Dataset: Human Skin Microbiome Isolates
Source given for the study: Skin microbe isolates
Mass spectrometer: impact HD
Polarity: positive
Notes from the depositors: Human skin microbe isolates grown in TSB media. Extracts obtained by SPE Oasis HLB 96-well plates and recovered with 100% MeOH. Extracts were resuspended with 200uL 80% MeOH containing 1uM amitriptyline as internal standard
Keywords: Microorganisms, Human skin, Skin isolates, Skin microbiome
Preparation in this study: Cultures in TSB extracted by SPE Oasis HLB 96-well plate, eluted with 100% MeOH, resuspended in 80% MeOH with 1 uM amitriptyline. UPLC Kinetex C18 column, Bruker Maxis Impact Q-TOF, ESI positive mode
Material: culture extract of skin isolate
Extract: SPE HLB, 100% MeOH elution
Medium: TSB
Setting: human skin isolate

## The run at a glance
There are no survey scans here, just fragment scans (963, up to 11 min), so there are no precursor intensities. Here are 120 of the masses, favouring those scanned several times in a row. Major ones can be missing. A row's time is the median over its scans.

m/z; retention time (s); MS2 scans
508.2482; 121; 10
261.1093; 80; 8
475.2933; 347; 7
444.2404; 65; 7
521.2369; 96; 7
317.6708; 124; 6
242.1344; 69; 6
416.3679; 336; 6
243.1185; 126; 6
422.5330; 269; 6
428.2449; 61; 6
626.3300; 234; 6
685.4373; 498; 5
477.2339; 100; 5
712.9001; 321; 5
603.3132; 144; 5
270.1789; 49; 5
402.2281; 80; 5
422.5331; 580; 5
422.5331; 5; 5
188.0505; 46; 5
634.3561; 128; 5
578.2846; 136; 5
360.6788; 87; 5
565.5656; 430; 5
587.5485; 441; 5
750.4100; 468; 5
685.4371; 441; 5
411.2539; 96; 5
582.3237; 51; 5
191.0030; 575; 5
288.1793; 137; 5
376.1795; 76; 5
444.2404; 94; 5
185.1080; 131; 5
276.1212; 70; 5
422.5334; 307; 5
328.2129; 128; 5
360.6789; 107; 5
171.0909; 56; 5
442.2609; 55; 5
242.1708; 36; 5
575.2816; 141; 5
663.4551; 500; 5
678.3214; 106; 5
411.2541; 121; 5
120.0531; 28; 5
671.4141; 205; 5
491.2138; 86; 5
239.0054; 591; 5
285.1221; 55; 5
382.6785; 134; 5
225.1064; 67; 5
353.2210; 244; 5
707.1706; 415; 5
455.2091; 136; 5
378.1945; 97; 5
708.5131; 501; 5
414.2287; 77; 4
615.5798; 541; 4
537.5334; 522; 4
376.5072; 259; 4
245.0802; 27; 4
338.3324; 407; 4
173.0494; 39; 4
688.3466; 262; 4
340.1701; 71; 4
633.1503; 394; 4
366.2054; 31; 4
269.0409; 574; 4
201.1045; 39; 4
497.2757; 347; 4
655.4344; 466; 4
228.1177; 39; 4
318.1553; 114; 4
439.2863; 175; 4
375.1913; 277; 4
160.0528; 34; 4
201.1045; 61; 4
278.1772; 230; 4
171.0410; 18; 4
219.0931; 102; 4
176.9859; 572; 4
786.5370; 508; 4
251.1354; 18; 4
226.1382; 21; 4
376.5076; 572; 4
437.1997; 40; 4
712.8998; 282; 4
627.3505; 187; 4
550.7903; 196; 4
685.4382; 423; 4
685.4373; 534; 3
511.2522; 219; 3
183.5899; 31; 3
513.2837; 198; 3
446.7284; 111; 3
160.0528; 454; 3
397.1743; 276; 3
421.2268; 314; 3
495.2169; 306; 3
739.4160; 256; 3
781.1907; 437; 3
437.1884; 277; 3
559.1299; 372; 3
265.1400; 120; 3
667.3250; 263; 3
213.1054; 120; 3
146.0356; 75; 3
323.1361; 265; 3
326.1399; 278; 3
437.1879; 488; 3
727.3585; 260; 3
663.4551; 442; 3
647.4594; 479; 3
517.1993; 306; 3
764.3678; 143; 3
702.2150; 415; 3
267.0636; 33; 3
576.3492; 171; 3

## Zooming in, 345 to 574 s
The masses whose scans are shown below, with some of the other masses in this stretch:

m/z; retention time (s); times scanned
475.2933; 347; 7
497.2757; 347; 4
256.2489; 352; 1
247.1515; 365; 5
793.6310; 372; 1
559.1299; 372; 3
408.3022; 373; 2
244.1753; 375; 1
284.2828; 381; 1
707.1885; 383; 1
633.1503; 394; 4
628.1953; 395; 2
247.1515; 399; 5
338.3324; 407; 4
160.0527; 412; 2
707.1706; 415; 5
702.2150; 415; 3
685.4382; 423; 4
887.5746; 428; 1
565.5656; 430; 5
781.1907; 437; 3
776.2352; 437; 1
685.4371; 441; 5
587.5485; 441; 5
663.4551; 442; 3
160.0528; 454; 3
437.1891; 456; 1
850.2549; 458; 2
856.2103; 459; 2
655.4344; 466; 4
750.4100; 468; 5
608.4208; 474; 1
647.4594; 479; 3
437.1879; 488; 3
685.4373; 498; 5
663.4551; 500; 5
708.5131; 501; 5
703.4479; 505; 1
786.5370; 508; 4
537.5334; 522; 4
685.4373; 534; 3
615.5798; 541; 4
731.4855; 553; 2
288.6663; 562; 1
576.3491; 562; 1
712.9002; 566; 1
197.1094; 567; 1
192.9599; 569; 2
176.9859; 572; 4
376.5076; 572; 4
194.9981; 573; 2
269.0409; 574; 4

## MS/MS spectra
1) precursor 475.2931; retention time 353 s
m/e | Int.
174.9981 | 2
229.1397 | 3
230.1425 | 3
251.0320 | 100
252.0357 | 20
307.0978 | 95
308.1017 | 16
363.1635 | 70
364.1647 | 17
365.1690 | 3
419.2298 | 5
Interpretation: Ion formula probably C26H35N8O+. Another ion of the same compound would help confirm this. Much of the strong signal is not assigned to this ion.

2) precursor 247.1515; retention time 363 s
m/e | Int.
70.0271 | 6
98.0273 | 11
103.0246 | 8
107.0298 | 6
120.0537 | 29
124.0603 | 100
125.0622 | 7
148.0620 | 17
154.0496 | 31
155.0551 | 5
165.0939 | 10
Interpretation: No annotation.

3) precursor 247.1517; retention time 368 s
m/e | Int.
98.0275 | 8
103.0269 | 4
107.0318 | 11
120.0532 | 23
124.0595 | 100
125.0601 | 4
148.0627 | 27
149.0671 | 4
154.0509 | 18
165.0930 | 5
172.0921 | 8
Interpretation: Unassigned.

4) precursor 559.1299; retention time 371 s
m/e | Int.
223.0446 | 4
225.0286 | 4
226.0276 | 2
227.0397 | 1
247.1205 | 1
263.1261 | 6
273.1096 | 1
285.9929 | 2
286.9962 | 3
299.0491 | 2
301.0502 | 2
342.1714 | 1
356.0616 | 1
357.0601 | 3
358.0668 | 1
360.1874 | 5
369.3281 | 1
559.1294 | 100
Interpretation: Ion formula probably C26H25ClN6NaO3S+. This scan alone may not settle the call.
Chance of each structure for C26H25ClN6O3S [M+Na]+:
  N#CCCN(C1CCCC1)S(=O)(=O)c1ccc(Nc2ncc3c(n2)-c2ccc(Cl)cc2NC(=O)C3)cc1, p=0.08
  [C-]#[N+]CCN(C1CCCC1)S(=O)(=O)c1ccc(Nc2ncc3c(n2)-c2ccc(Cl)cc2NC(=O)C3)cc1, p=0.03
  not listed, p=0.89
Assigned peaks:
  559.1294 = precursor
  356.0616 = C18H15ClN3OS+
  342.1714 = C21H20N5+
  227.0397 = C10H12ClN2S+
  226.0276 = C8H8N3O3S+

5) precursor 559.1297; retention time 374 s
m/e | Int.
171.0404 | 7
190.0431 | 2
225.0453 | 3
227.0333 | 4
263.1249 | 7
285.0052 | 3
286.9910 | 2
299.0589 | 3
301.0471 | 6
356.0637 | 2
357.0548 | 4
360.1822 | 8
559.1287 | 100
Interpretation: Ion formula probably C26H25ClN6NaO3S+. This scan alone may not settle the call.
Chance of each structure for C26H25ClN6O3S [M+Na]+:
  N#CCCN(C1CCCC1)S(=O)(=O)c1ccc(Nc2ncc3c(n2)-c2ccc(Cl)cc2NC(=O)C3)cc1, p=0.08
  [C-]#[N+]CCN(C1CCCC1)S(=O)(=O)c1ccc(Nc2ncc3c(n2)-c2ccc(Cl)cc2NC(=O)C3)cc1, p=0.03
  not listed, p=0.89
Assigned peaks:
  559.1287 = precursor
  360.1822 = C21H22N5O+

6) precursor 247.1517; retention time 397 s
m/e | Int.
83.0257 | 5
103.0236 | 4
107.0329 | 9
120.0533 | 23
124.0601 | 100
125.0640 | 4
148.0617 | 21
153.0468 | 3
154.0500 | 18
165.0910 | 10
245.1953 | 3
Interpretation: No annotation.

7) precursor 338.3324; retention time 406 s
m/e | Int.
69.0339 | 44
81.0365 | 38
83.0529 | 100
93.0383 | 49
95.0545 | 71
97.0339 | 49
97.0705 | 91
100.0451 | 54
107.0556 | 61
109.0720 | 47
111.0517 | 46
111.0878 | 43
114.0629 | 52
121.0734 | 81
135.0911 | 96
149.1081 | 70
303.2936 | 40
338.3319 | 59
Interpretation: Precursor loses H2O + NH3 to 303.2936. Low-mass fragments fit 69.0339 C4H5O+.

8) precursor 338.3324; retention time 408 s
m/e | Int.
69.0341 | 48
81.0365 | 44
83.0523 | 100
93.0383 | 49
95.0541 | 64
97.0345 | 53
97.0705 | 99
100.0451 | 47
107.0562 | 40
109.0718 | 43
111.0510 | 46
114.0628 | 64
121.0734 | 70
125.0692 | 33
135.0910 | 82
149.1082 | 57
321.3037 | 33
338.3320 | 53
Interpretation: Unknown.

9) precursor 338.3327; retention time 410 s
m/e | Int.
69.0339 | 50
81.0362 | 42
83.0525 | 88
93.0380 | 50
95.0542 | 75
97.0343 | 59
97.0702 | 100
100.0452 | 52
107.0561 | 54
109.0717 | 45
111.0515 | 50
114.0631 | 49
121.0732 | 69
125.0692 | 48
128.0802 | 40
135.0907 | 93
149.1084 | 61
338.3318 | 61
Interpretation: Low-mass fragments fit 69.0339 C4H5O+.

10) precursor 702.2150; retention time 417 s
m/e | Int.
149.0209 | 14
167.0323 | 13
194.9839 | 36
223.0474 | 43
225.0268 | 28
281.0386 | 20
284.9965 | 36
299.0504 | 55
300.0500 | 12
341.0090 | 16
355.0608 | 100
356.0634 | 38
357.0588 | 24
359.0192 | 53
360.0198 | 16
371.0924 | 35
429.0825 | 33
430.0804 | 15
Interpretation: Formula candidates: C32H36N3O15+ 0.16.

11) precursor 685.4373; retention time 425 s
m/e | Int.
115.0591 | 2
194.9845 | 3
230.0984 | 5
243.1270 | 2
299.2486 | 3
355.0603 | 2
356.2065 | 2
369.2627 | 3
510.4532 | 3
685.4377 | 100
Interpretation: The ion is C42H63NaO4P+. Another ion of the same compound would help confirm this.

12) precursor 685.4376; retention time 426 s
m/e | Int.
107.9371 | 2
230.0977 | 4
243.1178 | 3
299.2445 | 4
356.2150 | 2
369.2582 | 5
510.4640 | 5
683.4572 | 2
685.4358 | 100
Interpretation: Ion formula probably C37H67O7P2+. This scan alone may not settle the call.
Assigned peaks:
  685.4358 = precursor
  369.2582 = C28H33+
  243.1178 = C19H15+

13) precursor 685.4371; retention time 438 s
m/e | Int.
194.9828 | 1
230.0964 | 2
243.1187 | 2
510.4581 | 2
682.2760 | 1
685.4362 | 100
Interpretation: Ion formula probably C37H67O7P2+. This scan alone may not settle the call.

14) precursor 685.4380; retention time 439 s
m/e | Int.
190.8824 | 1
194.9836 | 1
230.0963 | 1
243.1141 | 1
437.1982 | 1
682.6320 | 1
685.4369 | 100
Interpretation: Ion formula probably C37H67O7P2+. This scan alone may not settle the call.

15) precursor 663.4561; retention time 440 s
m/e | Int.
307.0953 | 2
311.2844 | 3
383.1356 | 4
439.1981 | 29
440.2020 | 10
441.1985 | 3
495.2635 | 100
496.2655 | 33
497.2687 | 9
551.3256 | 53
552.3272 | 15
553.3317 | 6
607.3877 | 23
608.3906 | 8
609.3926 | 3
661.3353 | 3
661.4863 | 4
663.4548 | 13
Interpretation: The ion is C42H64O4P+. This scan alone may not settle the call.

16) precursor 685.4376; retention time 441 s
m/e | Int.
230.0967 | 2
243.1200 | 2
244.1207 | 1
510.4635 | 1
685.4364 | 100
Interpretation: Ion formula probably C37H67O7P2+. This scan alone may not settle the call.

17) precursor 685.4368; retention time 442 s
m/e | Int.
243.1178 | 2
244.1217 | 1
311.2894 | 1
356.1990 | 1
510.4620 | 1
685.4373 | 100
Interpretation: Ion formula probably C37H67O7P2+. This scan alone may not settle the call.

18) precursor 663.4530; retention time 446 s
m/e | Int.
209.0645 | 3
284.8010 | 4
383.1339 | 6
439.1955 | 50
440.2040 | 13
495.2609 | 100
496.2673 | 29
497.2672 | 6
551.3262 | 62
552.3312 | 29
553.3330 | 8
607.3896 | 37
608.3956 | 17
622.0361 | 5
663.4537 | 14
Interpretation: The ion is C42H64O4P+. This scan alone may not settle the call.

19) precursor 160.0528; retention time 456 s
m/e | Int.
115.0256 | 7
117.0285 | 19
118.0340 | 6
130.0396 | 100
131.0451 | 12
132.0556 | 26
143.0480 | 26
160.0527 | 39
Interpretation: No confident match or formula.

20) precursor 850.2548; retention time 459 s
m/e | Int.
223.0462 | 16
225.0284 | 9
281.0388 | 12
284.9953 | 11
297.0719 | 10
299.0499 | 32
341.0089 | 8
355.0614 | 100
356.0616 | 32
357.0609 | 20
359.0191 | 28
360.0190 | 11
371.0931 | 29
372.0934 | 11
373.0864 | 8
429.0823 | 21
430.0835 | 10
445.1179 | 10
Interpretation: Ion formula probably C42H44NO18+. Another ion of the same compound would help confirm this.
Assigned peaks:
  445.1179 = C15H25O15+
  429.0823 = C21H17O10+
  360.0190 = C12H10NO12+
  357.0609 = C18H13O8+
  356.0616 = C14H14NO10+
  284.9953 = C6H7NO12+•

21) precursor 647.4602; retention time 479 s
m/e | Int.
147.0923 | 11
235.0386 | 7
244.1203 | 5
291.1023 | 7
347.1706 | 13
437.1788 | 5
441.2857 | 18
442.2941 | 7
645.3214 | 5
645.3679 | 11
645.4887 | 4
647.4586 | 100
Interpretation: Ion formula probably C42H64O3P+. The call may need more than this one scan.

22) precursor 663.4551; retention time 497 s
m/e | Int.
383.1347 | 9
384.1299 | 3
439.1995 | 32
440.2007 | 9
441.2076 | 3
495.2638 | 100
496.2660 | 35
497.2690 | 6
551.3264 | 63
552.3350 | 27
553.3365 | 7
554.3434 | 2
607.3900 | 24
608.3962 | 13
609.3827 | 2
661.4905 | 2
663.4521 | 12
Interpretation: The ion is C42H64O4P+.

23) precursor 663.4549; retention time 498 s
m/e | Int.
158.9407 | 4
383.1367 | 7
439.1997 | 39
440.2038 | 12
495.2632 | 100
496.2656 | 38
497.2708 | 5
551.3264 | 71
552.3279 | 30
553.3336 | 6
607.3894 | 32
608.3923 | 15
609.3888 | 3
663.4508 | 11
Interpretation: The ion is C42H64O4P+. This scan alone may not settle the call.

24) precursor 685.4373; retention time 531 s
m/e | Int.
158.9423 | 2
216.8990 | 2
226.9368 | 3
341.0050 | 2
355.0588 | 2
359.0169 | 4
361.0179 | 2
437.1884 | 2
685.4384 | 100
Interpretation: Ion formula probably C42H63NaO4P+. Another ion of the same compound would help confirm this.

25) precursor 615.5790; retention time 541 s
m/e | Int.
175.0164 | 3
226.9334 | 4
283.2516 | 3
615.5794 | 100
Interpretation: Reads as inorganic or metal-containing ion. This scan alone may not settle the call.

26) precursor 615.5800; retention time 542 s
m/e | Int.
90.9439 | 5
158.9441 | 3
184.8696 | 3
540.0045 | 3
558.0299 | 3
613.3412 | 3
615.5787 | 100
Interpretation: Reads as inorganic or metal-containing ion.

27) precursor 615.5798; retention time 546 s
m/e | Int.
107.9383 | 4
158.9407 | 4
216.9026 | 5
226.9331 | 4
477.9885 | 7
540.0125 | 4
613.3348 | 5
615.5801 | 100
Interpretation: Reads as inorganic or metal-containing ion. This scan alone may not settle the call.

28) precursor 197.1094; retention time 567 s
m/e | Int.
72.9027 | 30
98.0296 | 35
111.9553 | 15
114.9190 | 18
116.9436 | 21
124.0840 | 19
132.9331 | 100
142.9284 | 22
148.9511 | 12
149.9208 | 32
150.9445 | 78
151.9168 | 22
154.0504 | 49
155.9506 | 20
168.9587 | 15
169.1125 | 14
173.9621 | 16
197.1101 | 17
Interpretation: Reads as inorganic or metal-containing ion.

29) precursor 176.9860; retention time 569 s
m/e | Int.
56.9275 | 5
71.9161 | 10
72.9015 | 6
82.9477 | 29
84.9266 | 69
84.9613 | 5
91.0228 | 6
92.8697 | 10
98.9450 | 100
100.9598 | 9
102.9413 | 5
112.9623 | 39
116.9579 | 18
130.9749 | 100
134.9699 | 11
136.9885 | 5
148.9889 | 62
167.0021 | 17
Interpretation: Reads as inorganic or metal-containing ion.

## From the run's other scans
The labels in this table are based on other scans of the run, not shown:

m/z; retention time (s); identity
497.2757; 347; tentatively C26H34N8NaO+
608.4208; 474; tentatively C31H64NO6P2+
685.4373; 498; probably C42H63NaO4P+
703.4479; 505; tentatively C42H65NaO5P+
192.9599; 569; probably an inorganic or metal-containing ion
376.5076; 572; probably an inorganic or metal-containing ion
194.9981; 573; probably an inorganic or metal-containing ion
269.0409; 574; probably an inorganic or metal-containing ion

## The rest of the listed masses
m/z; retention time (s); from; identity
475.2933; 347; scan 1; tentatively C26H35N8O+ (the spectrum may be mixed)
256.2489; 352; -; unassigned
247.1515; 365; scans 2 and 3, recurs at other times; unassigned (perhaps background, or a peak's tail)
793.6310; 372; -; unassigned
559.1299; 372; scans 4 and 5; tentatively C26H25ClN6NaO3S+
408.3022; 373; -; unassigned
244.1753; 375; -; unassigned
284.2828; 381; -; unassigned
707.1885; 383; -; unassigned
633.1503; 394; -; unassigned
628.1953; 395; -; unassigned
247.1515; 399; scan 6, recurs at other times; unassigned (perhaps background, or a peak's tail)
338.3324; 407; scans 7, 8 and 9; unassigned
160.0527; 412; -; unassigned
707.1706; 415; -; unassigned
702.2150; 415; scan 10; unassigned
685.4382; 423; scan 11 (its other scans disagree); probably C42H63NaO4P+
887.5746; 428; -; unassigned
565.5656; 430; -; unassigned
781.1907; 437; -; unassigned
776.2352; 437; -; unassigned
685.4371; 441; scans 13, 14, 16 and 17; tentatively C37H67O7P2+
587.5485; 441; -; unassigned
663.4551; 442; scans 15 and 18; probably C42H64O4P+
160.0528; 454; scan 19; unassigned
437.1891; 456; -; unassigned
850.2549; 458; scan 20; tentatively C42H44NO18+
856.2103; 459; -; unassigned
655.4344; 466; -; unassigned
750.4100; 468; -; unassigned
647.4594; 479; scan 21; tentatively C42H64O3P+
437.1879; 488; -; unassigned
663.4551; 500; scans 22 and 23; probably C42H64O4P+
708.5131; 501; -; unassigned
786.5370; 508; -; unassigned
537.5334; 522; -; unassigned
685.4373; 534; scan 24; tentatively C42H63NaO4P+
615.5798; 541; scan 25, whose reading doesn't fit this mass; unassigned
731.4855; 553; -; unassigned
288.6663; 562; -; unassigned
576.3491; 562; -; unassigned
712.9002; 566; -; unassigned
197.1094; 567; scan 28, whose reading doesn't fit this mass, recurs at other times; unassigned (perhaps background, or a peak's tail)
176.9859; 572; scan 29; probably an inorganic or metal-containing ion